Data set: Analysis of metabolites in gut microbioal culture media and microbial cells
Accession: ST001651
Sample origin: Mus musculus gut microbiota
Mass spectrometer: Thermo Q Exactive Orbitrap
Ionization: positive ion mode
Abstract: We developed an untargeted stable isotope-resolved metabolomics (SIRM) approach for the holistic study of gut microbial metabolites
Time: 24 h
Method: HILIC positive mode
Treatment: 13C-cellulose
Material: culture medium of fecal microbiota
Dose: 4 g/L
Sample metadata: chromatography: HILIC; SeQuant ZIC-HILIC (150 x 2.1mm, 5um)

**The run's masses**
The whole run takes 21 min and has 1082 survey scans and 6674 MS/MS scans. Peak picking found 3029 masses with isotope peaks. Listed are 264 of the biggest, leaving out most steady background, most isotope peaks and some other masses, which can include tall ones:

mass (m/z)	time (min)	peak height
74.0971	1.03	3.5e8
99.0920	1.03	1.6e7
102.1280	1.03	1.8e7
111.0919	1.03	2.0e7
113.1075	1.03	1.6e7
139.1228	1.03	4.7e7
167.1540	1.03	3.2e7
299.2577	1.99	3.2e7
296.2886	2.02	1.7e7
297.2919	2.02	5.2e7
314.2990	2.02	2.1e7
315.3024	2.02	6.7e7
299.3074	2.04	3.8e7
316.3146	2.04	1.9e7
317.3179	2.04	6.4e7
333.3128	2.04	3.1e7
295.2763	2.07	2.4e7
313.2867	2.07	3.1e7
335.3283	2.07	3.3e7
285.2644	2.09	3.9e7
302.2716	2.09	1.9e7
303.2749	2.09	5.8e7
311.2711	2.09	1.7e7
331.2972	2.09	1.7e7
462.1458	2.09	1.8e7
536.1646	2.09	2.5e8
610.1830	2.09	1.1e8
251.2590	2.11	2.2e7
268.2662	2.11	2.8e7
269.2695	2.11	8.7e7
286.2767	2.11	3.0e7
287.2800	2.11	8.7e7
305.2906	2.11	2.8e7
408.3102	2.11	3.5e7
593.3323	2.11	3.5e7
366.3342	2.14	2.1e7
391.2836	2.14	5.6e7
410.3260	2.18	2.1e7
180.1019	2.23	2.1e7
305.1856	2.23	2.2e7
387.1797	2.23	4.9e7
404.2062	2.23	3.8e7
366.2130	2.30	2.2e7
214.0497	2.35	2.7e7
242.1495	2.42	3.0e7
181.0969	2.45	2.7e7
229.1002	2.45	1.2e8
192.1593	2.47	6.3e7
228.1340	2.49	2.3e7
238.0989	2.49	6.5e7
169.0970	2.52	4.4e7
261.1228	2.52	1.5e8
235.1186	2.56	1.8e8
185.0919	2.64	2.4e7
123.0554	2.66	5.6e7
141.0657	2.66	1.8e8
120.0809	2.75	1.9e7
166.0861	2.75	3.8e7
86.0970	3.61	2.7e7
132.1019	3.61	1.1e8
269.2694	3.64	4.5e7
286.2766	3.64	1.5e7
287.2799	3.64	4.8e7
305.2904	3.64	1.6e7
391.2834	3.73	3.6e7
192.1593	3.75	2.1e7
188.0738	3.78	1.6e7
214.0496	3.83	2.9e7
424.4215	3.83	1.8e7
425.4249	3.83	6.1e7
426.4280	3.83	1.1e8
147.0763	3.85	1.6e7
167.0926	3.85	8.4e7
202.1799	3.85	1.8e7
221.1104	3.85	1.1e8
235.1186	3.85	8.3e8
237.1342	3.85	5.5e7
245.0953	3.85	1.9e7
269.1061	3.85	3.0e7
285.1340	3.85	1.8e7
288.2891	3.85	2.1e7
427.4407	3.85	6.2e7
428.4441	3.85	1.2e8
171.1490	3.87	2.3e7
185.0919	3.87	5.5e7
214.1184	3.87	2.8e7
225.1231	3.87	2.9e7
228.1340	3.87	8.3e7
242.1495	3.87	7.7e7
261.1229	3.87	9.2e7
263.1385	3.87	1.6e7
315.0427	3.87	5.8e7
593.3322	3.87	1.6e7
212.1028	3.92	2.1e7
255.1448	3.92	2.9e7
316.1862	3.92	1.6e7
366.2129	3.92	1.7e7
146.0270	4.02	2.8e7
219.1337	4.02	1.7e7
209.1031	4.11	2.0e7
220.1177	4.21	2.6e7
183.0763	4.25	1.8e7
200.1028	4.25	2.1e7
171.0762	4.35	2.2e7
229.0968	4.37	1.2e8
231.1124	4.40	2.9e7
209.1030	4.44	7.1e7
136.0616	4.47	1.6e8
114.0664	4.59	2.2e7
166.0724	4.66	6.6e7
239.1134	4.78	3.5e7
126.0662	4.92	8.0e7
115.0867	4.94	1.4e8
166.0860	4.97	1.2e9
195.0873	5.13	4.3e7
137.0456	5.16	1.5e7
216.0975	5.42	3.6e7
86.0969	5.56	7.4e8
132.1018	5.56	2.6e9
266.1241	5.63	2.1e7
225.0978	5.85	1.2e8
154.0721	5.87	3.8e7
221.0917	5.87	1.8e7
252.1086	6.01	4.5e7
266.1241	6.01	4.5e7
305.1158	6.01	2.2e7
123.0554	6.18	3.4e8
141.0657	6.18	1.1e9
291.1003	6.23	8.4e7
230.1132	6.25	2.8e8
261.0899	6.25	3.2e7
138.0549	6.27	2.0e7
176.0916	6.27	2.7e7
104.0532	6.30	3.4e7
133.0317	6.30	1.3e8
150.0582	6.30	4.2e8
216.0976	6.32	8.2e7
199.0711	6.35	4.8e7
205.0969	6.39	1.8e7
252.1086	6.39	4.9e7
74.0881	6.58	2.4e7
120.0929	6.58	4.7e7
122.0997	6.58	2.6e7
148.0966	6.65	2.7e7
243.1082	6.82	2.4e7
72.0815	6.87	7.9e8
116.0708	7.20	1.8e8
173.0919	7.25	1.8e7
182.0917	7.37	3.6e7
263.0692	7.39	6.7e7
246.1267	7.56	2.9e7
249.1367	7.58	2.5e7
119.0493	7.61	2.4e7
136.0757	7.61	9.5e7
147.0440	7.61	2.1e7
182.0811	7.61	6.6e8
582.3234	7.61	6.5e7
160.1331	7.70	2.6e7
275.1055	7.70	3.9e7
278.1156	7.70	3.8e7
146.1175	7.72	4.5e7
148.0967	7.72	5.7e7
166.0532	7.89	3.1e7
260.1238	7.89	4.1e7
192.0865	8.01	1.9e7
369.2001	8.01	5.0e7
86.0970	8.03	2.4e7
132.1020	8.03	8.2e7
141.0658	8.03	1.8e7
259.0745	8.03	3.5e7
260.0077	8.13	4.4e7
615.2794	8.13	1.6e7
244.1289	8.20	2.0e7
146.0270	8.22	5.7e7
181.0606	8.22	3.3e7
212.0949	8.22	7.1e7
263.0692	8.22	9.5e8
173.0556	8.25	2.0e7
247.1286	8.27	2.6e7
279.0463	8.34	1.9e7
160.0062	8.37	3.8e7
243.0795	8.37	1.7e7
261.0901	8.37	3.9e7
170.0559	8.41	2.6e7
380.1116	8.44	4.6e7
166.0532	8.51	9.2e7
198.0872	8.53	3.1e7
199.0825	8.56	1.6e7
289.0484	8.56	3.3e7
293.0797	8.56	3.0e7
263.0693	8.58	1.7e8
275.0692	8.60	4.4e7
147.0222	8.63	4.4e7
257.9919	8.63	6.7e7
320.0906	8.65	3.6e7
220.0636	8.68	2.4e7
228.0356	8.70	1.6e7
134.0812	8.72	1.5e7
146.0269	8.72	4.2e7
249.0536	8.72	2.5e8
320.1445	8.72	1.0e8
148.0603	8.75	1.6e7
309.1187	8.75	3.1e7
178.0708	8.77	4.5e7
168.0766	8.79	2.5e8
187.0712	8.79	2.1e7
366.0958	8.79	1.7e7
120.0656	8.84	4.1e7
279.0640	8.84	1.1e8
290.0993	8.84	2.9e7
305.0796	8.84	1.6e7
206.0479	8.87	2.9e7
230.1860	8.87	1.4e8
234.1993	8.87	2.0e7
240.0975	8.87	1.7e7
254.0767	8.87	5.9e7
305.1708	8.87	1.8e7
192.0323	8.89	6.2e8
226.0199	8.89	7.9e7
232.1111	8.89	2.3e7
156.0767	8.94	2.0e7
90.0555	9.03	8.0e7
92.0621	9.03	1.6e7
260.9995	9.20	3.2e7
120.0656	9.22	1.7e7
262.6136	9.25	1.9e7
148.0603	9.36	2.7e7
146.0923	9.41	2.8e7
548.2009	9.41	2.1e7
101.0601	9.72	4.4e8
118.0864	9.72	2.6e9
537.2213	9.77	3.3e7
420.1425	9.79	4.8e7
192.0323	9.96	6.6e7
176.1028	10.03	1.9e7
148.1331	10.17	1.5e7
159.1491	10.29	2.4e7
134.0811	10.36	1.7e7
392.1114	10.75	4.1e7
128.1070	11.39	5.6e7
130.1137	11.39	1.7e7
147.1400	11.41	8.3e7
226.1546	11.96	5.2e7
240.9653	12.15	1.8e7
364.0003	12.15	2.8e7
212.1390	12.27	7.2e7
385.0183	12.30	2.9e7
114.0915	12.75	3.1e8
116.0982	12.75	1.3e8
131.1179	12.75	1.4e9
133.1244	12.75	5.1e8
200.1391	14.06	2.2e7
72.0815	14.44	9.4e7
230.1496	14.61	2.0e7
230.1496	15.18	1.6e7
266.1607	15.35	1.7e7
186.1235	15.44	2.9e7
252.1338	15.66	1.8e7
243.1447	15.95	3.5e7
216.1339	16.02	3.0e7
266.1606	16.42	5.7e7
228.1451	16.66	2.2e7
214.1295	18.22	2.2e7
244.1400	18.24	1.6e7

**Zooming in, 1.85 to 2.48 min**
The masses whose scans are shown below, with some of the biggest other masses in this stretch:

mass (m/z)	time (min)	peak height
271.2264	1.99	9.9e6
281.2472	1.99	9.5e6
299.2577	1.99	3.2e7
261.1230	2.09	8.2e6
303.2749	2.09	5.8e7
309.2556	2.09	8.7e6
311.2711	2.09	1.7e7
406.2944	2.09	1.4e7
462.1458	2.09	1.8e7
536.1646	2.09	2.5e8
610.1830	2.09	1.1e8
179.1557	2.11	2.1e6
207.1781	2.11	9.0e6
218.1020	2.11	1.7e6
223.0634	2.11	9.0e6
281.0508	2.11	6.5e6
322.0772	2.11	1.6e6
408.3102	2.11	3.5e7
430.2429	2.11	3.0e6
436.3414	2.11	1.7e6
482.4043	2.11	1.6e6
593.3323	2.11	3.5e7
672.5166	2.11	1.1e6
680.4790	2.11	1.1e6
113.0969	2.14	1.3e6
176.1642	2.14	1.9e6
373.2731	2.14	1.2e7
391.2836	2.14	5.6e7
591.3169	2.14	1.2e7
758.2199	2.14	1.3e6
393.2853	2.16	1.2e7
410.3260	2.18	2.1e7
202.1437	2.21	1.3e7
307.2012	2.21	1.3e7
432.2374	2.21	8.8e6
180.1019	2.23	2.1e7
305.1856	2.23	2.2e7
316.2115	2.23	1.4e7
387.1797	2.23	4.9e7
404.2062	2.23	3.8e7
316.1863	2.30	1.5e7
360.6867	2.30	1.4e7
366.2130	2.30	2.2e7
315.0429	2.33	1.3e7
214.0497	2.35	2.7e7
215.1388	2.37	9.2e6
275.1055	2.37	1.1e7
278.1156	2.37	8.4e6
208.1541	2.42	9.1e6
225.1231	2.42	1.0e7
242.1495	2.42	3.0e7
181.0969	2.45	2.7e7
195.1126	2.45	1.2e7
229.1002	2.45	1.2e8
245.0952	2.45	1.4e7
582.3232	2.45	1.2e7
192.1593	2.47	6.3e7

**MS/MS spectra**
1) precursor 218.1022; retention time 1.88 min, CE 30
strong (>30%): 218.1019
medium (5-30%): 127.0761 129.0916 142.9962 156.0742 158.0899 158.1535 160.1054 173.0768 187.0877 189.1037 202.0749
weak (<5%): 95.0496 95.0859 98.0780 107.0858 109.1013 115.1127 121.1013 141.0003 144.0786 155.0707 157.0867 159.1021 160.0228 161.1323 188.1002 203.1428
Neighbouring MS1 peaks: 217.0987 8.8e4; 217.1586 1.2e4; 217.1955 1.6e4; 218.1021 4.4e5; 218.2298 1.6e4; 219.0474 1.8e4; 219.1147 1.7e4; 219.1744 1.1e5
Fragments with one fitting formula: 159.1021 C8H15O3+, 157.0867 C8H13O3+, 129.0916 C7H13O2+, 127.0761 C7H11O2+, 115.1127 C7H15O+, 95.0496 C6H7O+. Formula: undetermined. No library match.

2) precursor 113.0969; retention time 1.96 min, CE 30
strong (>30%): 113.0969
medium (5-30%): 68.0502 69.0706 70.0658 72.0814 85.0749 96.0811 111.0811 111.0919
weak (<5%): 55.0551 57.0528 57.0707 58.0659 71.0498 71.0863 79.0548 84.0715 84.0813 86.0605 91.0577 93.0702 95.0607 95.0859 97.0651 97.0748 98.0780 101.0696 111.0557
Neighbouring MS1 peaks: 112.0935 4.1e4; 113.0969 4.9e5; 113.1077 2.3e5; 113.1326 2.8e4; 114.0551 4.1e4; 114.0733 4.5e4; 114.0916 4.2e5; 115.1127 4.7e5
Fragments with one fitting formula: 111.0811 C7H11O+, 97.0651 C6H9O+, 95.0859 C7H11+, 84.0813 C5H10N+, 72.0814 C4H10N+, 71.0863 C5H11+, 71.0498 C4H7O+, 70.0658 C4H8N+, 69.0706 C5H9+, 68.0502 C4H6N+, 58.0659 C3H8N+, 57.0707 C4H9+, 55.0551 C4H7+. Possible markers: 70.0658 (proline immonium). Formula: undetermined. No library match.

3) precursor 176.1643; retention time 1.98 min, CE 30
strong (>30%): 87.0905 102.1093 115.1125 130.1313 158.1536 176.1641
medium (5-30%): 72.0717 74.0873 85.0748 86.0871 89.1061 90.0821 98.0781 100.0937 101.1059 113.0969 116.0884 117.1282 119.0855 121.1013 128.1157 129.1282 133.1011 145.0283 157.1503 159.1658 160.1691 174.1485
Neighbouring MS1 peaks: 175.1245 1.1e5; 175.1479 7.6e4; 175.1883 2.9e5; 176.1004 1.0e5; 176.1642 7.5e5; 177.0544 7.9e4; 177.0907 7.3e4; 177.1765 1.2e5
Tentative composition C9H22NO2+.

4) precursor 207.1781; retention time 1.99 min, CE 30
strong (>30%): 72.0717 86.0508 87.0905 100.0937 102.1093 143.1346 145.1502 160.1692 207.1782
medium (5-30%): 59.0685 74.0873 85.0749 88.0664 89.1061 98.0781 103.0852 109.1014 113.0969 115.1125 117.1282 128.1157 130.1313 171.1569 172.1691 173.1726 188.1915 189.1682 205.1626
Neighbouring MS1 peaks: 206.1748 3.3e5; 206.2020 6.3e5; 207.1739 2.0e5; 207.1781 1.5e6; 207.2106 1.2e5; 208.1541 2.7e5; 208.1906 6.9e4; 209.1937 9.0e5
Neutral losses: H2O to 189.1682, 2 H2O to 171.1569. Fragments with one fitting formula: 117.1282 C7H17O+. Formula: undetermined. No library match.

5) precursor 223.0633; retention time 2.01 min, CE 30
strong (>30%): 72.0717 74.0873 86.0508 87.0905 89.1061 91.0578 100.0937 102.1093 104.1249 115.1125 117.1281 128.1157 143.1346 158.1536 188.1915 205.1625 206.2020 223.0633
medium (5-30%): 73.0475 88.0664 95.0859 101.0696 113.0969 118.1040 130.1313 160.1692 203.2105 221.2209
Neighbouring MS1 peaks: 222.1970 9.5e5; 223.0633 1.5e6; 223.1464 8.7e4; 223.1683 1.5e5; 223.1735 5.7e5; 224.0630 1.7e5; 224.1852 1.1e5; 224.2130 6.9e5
Fragments with one fitting formula: 115.1125 C7H15O+, 113.0969 C7H13O+, 95.0859 C7H11+. Formula: undetermined. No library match.

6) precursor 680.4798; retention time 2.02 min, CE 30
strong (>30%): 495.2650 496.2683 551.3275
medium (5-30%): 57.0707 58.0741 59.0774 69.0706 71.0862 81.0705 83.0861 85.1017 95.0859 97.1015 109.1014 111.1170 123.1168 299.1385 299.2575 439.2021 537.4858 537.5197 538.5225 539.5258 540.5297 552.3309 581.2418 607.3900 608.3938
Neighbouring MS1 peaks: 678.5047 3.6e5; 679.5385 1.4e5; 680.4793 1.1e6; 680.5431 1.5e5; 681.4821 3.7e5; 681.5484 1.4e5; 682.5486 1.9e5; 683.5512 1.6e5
[M+NH4]+ of C42H63O4P; a weak lead is Tris(2,4-di-tert-butylphenyl)phosphate, CC(C)(C)c1ccc(OP(=O)(Oc2ccc(C(C)(C)C)cc2C(C)(C)C)Oc2ccc(C(C)(C)C)cc2C(C)(C)C)c(C(C)(C)C)c1 or something close to it.
Ranked candidates for C42H63O4P [M+NH4]+: Tris(2,4-di-tert-butylphenyl)phosphate, CC(C)(C)c1ccc(OP(=O)(Oc2ccc(C(C)(C)C)cc2C(C)(C)C)Oc2ccc(C(C)(C)C)cc2C(C)(C)C)c(C(C)(C)C)c1: 0.13; tris(3,5-ditert-butylphenyl) phosphate, CC(C)(C)c1cc(OP(=O)(Oc2cc(C(C)(C)C)cc(C(C)(C)C)c2)Oc2cc(C(C)(C)C)cc(C(C)(C)C)c2)cc(C(C)(C)C)c1: 0.03; something else: 0.84
Annotated peaks: 57.0707: C4H9+; 69.0706: C5H9+; 71.0862: C5H11+; 81.0705: C6H9+; 83.0861: C6H11+; 85.1017: C6H13+; 95.0859: C7H11+; 97.1015: C7H13+; 109.1014: C8H13+; 111.1170: C8H15+; 123.1168: C9H15+; 439.2021: C26H32O4P+; 495.2650: C30H40O4P+ (loss of C12H27N); 551.3275: C34H48O4P+ (loss of C8H19N); 607.3900: C38H56O4P+ (loss of C4H11N)

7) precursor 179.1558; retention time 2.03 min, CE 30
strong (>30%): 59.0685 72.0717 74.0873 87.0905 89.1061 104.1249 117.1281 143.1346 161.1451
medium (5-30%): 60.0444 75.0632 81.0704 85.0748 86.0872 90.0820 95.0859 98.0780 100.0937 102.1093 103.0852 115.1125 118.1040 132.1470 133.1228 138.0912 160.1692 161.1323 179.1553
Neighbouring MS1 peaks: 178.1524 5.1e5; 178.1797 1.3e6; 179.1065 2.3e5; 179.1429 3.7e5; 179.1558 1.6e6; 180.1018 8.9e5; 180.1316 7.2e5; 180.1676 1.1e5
Neutral losses: H2O to 161.1451, 2 H2O to 143.1346, C2H5NO2 to 104.1249. Fragments with one fitting formula: 95.0859 C7H11+, 81.0704 C6H9+. Formula: undetermined. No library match.

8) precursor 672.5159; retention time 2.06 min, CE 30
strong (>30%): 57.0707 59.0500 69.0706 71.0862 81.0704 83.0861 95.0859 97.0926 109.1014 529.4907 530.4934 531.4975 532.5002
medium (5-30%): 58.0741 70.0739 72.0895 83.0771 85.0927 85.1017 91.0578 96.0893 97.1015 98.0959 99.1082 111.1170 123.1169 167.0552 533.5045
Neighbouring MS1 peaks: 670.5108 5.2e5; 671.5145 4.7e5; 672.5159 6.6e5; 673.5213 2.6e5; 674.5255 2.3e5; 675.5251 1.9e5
Neutral losses: C2H8NO4P to 531.4975. Fragments with one fitting formula: 123.1169 C9H15+, 111.1170 C8H15+, 109.1014 C8H13+, 98.0959 C6H12N+, 97.1015 C7H13+, 95.0859 C7H11+, 85.1017 C6H13+, 83.0861 C6H11+, 81.0704 C6H9+, 71.0862 C5H11+, 69.0706 C5H9+, 59.0500 C3H7O+, 57.0707 C4H9+. Formula: undetermined. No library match.

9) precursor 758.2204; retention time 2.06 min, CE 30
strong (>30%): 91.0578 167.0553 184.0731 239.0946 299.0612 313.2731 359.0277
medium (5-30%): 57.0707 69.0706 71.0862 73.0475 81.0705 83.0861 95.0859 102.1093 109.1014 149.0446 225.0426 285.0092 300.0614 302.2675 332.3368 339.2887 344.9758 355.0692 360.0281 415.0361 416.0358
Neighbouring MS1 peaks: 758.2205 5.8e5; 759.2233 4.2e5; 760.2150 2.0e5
Reads as siloxane background ion.

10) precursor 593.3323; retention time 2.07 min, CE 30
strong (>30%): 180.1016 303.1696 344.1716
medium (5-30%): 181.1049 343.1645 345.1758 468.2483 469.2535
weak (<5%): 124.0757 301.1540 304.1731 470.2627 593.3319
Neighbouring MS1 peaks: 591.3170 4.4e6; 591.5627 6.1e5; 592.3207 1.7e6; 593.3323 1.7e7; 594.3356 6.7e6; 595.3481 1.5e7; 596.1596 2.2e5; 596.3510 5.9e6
[M+H]+ of C33H44N4O6; a weak lead is Urobilinogen, CCC1=C(C)C(Cc2[nH]c(Cc3[nH]c(CC4NC(=O)C(C)=C4CC)c(C)c3CCC(=O)O)c(CCC(=O)O)c2C)NC1=O or something close to it. Likely class: Tetrapyrroles and derivatives.
Ranked candidates for C33H44N4O6 [M+H]+: Urobilinogen, CCC1=C(C)C(Cc2[nH]c(Cc3[nH]c(CC4NC(=O)C(C)=C4CC)c(C)c3CCC(=O)O)c(CCC(=O)O)c2C)NC1=O: 0.38; CCC1=C(C)C(Cc2[nH]c(Cc3[nH]c(CC4NC(=O)C(CC)=C4C)c(C)c3CCC(=O)O)c(CCC(=O)O)c2C)NC1=O: 0.06; something else: 0.56
Annotated peaks: 124.0757: C7H10NO+; 180.1016: C10H14NO2+; 303.1696: C17H23N2O3+; 343.1645: C19H23N2O4+; 344.1716: C14H24N4O6+•; 468.2483: C26H34N3O5+ (loss of C7H11NO); 593.3319: C33H45N4O6+ (precursor)

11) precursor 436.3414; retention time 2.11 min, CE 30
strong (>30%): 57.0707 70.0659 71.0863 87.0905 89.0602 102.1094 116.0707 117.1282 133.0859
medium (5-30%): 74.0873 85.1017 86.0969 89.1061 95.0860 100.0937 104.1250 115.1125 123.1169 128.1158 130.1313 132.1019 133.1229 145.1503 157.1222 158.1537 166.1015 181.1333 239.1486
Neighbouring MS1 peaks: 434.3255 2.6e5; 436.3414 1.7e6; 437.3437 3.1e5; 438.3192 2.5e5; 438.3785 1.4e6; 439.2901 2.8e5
Tentative composition C26H46NO4+.
Annotated peaks: 57.0707: C4H9+; 70.0659: C4H8N+; 71.0863: C5H11+; 85.1017: C6H13+; 86.0969: C5H12N+; 95.0860: C7H11+; 115.1125: C7H15O+; 116.0707: C5H10NO2+; 117.1282: C7H17O+; 123.1169: C9H15+; 132.1019: C6H14NO2+; 133.1229: C7H17O2+; 157.1222: C9H17O2+; 158.1537: C9H20NO+

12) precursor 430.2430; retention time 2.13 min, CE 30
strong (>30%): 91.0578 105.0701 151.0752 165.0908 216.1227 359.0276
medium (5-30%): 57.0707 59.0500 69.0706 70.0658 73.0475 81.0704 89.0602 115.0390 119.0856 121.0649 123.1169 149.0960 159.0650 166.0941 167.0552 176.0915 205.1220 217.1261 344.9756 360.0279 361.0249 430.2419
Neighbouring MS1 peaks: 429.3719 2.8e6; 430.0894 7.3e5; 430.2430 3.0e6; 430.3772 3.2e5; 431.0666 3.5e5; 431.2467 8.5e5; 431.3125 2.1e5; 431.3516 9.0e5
Tentative composition C21H36NO8+. This spectrum alone may not be enough to confirm it.
Annotated peaks: 57.0707: C4H9+; 59.0500: C3H7O+; 69.0706: C5H9+; 81.0704: C6H9+; 89.0602: C4H9O2+; 105.0701: C8H9+; 115.0390: C5H7O3+; 119.0856: C9H11+; 121.0649: C8H9O+; 123.1169: C9H15+; 149.0960: C10H13O+; 151.0752: C9H11O2+; 159.0650: C7H11O4+; 165.0908: C10H13O2+; 167.0552: C5H11O6+; 176.0915: C7H14NO4+; 205.1220: C13H17O2+; 216.1227: C10H18NO4+; 430.2419: C21H36NO8+ (precursor)

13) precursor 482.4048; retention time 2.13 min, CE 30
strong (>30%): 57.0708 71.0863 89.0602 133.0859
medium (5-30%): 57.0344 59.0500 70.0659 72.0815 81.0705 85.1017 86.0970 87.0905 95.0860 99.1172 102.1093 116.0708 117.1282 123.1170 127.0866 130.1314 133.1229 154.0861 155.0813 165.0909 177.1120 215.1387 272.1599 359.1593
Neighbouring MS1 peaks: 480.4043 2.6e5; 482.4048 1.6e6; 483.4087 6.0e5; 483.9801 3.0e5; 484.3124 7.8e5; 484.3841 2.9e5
Tentative composition C25H56NO7+. This spectrum alone may not be enough to confirm it.
Ranked candidates for C25H52O7 [M+NH4]+: CCCCCCCCCCCCCOCCOCCOCCOCCOCCOCCO: 0.27; something else: 0.73
Annotated peaks: 57.0344: C3H5O+; 57.0708: C4H9+; 59.0500: C3H7O+; 71.0863: C5H11+; 81.0705: C6H9+; 85.1017: C6H13+; 95.0860: C7H11+; 99.1172: C7H15+; 117.1282: C7H17O+; 123.1170: C9H15+; 133.1229: C7H17O2+; 154.0861: C8H12NO2+; 165.0909: C10H13O2+

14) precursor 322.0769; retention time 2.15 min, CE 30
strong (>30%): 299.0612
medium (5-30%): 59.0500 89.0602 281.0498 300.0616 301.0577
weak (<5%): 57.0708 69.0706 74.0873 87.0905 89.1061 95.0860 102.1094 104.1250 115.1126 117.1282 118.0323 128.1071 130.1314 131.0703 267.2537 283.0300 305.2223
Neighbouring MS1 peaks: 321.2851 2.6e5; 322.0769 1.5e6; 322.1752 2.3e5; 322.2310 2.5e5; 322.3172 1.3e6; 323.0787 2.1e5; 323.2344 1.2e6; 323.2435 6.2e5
Reads as siloxane background ion. The spectrum may be mixed.

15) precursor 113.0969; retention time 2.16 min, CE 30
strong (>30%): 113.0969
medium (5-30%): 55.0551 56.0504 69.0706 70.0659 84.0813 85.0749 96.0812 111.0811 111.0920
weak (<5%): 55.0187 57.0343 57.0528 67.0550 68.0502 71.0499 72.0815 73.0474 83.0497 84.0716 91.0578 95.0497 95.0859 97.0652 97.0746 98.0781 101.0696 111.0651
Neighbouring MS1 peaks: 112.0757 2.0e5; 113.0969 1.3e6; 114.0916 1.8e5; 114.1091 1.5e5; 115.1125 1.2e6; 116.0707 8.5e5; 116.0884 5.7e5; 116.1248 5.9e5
Comes out with scan 3, whose fragments include this mass, so it may be a piece broken off in the ion source. Without that clue: Neutral losses: H2O to 95.0859, C2H6O to 67.0550. Fragments with one fitting formula: 111.0811 C7H11O+, 97.0652 C6H9O+, 95.0859 C7H11+, 84.0813 C5H10N+, 83.0497 C5H7O+, 72.0815 C4H10N+, 71.0499 C4H7O+, 70.0659 C4H8N+, 69.0706 C5H9+, 68.0502 C4H6N+, 67.0550 C5H7+, 57.0343 C3H5O+, 56.0504 C3H6N+, 55.0551 C4H7+, 55.0187 C3H3O+. Possible markers: 84.0813 (lysine or pipecolate immonium), 70.0659 (proline immonium). Formula: undetermined. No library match.

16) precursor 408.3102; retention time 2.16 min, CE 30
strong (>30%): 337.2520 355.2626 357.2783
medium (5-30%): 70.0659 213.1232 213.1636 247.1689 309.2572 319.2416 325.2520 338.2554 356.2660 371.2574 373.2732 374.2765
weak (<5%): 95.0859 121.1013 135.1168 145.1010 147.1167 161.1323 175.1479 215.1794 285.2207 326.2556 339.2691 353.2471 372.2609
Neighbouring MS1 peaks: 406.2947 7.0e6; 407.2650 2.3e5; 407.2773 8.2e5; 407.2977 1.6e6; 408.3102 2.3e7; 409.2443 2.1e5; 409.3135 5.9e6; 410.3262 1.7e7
[M+NH4]+ of C24H38O4; a weak lead is 7alpha-hydroxy-3-oxo-5beta-cholan-24-oate, CC(CCC(=O)O)C1CCC2C3C(O)CC4CC(=O)CCC4(C)C3CCC12C or something close to it.
Ranked candidates for C24H38O4 [M+NH4]+: 7alpha-hydroxy-3-oxo-5beta-cholan-24-oate, CC(CCC(=O)O)C1CCC2C3C(O)CC4CC(=O)CCC4(C)C3CCC12C: 0.20; 12alpha-hydroxy-3-oxo-5beta-cholan-24-oate, CC(CCC(=O)O)C1CCC2C3CCC4CC(=O)CCC4(C)C3CC(O)C12C: 0.20; 3beta-Hydroxy-11-oxo-5beta-cholan-24-oic Acid, CC(CCC(=O)O)C1CCC2C3CCC4CC(O)CCC4(C)C3C(=O)CC12C: 0.06; CC(CCC(=O)O)C1CCC2C3CC(=O)C4CC(O)CCC4(C)C3CCC12C: 0.05; something else: 0.49
Annotated peaks: 135.1168: C10H15+; 147.1167: C11H15+; 161.1323: C12H17+; 213.1636: C16H21+; 215.1794: C16H23+ (loss of C8H19NO4); 247.1689: C16H23O2+ (loss of C8H19NO2); 309.2572: C23H33+; 319.2416: C24H31+; 325.2520: C23H33O+; 337.2520: C24H33O+; 355.2626: C24H35O2+ (loss of 2 H2O + NH3); 373.2732: C24H37O3+ (loss of H2O + NH3)

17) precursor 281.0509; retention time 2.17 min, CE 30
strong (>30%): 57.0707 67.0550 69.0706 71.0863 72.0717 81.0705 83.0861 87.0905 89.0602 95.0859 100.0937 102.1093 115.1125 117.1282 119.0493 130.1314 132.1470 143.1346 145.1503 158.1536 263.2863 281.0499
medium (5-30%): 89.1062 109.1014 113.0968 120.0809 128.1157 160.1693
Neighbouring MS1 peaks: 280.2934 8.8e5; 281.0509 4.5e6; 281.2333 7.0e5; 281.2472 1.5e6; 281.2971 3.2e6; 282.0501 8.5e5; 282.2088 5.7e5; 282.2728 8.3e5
Fragments with one fitting formula: 89.0602 C4H9O2+, 71.0863 C5H11+, 69.0706 C5H9+, 67.0550 C5H7+, 57.0707 C4H9+. Possible markers: 89.0602 (polyethylene glycol unit). Formula: undetermined. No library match. The spectrum may be mixed.

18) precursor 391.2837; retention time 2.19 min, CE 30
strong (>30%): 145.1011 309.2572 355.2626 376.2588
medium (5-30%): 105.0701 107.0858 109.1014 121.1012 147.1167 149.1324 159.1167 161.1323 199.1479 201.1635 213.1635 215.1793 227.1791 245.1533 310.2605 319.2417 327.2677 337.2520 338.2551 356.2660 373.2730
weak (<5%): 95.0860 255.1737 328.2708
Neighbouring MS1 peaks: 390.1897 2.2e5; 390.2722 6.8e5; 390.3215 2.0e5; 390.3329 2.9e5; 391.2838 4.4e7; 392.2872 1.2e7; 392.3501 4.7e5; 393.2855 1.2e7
Comes out with scan 16, and the two masses fit one molecule, C24H38O4, as [M+NH4]+ there and [M+H]+ here. From this scan alone: Level 2: 12-Ketolithocholic acid | C24H38O4 | [M+H]+ | CC(CCC(=O)O)C1CCC2C3CCC4CC(O)CCC4(C)C3CC(=O)C12C No standard was run, so an isomer is possible. Class: Steroids and steroid derivatives.
Annotated peaks: 95.0860: C7H11+; 105.0701: C8H9+; 107.0858: C8H11+; 109.1014: C8H13+; 121.1012: C9H13+; 145.1011: C11H13+; 147.1167: C11H15+; 149.1324: C11H17+; 159.1167: C12H15+; 161.1323: C12H17+; 199.1479: C15H19+ (loss of C9H20O4); 201.1635: C15H21+ (loss of C9H18O4); 213.1635: C16H21+ (loss of C8H18O4); 215.1793: C16H23+ (loss of C8H16O4); 227.1791: C17H23+ (loss of C7H16O4); 245.1533: C16H21O2+ (loss of C8H18O2); 309.2572: C23H33+; 319.2417: C24H31+; 327.2677: C23H35O+ (loss of CH2O2 + H2O); 337.2520: C24H33O+ (loss of 3 H2O); 355.2626: C24H35O2+ (loss of 2 H2O); 373.2730: C24H37O3+ (loss of H2O)

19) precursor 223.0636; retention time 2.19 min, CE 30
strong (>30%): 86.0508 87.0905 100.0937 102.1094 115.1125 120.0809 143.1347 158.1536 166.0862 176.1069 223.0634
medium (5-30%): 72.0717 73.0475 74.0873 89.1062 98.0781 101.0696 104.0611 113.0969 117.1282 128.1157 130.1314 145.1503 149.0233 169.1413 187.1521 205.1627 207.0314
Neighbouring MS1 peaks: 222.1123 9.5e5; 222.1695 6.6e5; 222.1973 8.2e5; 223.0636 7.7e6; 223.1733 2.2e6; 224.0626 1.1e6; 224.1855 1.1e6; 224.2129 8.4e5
Fragments with one fitting formula: 120.0809 C8H10N+, 115.1125 C7H15O+, 113.0969 C7H13O+. Possible markers: 120.0809 (phenylalanine immonium). Formula: undetermined. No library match.

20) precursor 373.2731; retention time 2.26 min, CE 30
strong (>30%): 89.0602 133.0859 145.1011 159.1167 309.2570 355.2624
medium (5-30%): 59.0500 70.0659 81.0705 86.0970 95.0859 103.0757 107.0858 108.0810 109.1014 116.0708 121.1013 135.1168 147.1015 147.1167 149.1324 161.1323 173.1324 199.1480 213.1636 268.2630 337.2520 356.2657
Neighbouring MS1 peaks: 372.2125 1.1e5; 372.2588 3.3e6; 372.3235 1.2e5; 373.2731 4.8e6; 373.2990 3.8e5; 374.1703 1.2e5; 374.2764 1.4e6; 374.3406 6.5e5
Appears at about the same time as scan 18, and the two masses fit one molecule, C24H38O4, as [M+H]+ there and [M+H-H2O]+ here. Going by this scan only: Neutral losses: H2O to 355.2624, 2 H2O to 337.2520, CH2O2 + H2O to 309.2570. Fragments with one fitting formula: 173.1324 C13H17+, 161.1323 C12H17+, 159.1167 C12H15+, 149.1324 C11H17+, 147.1167 C11H15+, 145.1011 C11H13+, 135.1168 C10H15+, 121.1013 C9H13+, 116.0708 C5H10NO2+, 109.1014 C8H13+, 108.0810 C7H10N+, 107.0858 C8H11+, 95.0859 C7H11+, 89.0602 C4H9O2+, 86.0970 C5H12N+, 81.0705 C6H9+, 70.0659 C4H8N+, 59.0500 C3H7O+. Possible markers: 89.0602 (polyethylene glycol unit), 86.0970 (leucine or isoleucine immonium). Formula: undetermined. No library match.

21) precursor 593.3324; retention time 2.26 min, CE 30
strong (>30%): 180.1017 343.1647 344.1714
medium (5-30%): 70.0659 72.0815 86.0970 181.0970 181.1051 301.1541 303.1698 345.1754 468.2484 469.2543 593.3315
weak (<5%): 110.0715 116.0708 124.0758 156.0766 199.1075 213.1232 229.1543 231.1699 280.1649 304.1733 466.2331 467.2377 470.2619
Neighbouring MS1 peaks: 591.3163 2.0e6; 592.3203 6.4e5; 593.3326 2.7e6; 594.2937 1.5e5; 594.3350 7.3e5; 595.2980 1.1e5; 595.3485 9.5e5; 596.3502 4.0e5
[M+H]+ of C33H44N4O6; best candidate, uncertain: Urobilinogen, CCC1=C(C)C(Cc2[nH]c(Cc3[nH]c(CC4NC(=O)C(C)=C4CC)c(C)c3CCC(=O)O)c(CCC(=O)O)c2C)NC1=O.
Ranked candidates for C33H44N4O6 [M+H]+: Urobilinogen, CCC1=C(C)C(Cc2[nH]c(Cc3[nH]c(CC4NC(=O)C(C)=C4CC)c(C)c3CCC(=O)O)c(CCC(=O)O)c2C)NC1=O: 0.58; CCC=C(C)C(Cc1[nH]c(C=C2N=C(CC3NC(=O)C(C)=C3CC)C(C)=C2CCC(=O)O)c(CCC(=O)O)c1C)NC=O: 0.05; something else: 0.37
Annotated peaks: 70.0659: C4H8N+; 72.0815: C4H10N+; 86.0970: C5H12N+; 180.1017: C10H14NO2+; 181.0970: C9H13N2O2+; 213.1232: C10H17N2O3+; 301.1541: C17H21N2O3+; 303.1698: C17H23N2O3+; 343.1647: C19H23N2O4+; 344.1714: C14H24N4O6+•; 468.2484: C26H34N3O5+ (loss of C7H11NO); 593.3315: C33H45N4O6+ (precursor)

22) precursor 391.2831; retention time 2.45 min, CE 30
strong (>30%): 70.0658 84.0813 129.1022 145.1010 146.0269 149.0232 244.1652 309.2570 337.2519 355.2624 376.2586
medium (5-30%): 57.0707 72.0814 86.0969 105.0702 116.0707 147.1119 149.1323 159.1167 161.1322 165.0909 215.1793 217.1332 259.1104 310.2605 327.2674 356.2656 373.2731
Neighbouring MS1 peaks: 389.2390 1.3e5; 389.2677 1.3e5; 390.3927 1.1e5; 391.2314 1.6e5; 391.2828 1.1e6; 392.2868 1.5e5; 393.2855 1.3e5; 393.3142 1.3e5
This mass peaks at the same time as that of scan 16, and together they fit one molecule, C24H38O4, as [M+NH4]+ there and [M+H]+ here. Without that clue: Neutral losses: H2O to 373.2731, 2 H2O to 355.2624, 3 H2O to 337.2519, CH2O2 + H2O to 327.2674. Fragments with one fitting formula: 161.1322 C12H17+, 159.1167 C12H15+, 149.1323 C11H17+, 145.1010 C11H13+, 116.0707 C5H10NO2+, 105.0702 C8H9+, 86.0969 C5H12N+, 84.0813 C5H10N+, 72.0814 C4H10N+, 70.0658 C4H8N+, 57.0707 C4H9+. Possible markers: 86.0969 (leucine or isoleucine immonium), 84.0813 (lysine or pipecolate immonium), 70.0658 (proline immonium). Formula: undetermined. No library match.

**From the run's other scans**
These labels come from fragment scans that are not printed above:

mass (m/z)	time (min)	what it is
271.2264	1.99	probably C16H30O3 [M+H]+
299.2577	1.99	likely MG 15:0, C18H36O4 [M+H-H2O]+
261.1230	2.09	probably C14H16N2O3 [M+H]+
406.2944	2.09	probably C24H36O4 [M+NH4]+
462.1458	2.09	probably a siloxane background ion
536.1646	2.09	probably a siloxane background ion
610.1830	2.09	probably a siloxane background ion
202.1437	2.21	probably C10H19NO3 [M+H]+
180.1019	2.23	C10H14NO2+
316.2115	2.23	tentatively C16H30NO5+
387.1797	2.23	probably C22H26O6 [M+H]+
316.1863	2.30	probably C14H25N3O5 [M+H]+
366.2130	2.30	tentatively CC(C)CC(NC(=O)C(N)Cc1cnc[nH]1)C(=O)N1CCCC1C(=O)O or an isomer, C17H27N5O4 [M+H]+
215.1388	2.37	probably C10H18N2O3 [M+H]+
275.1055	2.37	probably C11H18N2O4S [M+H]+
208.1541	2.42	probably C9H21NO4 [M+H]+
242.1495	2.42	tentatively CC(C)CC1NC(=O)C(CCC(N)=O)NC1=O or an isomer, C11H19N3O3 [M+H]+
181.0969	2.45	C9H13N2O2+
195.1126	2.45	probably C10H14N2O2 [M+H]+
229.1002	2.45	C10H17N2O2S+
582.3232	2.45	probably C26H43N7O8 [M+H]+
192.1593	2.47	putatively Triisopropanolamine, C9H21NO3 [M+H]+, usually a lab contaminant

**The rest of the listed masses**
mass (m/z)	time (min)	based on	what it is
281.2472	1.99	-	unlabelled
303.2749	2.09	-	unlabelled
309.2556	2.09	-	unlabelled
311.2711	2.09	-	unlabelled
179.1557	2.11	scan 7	unlabelled
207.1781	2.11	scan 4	unlabelled
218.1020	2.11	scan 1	unlabelled
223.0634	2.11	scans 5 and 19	unlabelled
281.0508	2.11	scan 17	unlabelled
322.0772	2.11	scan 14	probably a siloxane background ion
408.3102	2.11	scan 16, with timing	tentatively 7alpha-hydroxy-3-oxo-5beta-cholan-24-oate or an isomer, C24H38O4 [M+NH4]+, though it may just be [M+NH4]+ of the molecule that gives 391.2836 (putatively 12-Ketolithocholic acid)
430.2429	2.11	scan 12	tentatively C21H36NO8+
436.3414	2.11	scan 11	tentatively C26H46NO4+
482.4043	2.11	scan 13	tentatively C25H56NO7+
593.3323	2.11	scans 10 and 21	tentatively Urobilinogen or an isomer, C33H44N4O6 [M+H]+
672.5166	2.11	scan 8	unlabelled
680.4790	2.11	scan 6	tentatively Tris(2,4-di-tert-butylphenyl)phosphate or an isomer, C42H63O4P [M+NH4]+, usually a lab contaminant
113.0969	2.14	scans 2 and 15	unlabelled
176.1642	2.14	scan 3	tentatively C9H22NO2+
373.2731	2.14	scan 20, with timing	probably [M+H-H2O]+ of the molecule that gives 391.2836 (putatively 12-Ketolithocholic acid)
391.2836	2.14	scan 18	putatively 12-Ketolithocholic acid, C24H38O4 [M+H]+
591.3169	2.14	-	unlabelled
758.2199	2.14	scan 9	probably a siloxane background ion
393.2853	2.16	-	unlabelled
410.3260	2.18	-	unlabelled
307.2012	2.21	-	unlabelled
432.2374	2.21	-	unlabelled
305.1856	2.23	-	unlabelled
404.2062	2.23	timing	probably [M+NH4]+ of the molecule that gives 387.1797 (C22H26O6)
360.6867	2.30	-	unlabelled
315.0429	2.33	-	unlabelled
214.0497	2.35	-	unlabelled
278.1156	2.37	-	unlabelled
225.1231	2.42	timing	probably [M+H-NH3]+ of the molecule that gives 242.1495 (tentatively CC(C)CC1NC(=O)C(CCC(N)=O)NC1=O or an isomer)
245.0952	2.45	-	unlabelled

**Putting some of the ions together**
- At 2.14 min, 2 masses probably come from one molecule, putatively 12-Ketolithocholic acid (C24H38O4): 391.2836 [M+H]+ and 373.2731 [M+H-H2O]+.
- At 2.23 min, 2 masses probably come from one molecule, C22H26O6: 387.1797 [M+H]+ and 404.2062 [M+NH4]+.
- At 2.42 min, 2 masses probably come from one molecule, tentatively CC(C)CC1NC(=O)C(CCC(N)=O)NC1=O or an isomer (C11H19N3O3): 242.1495 [M+H]+ and 225.1231 [M+H-NH3]+.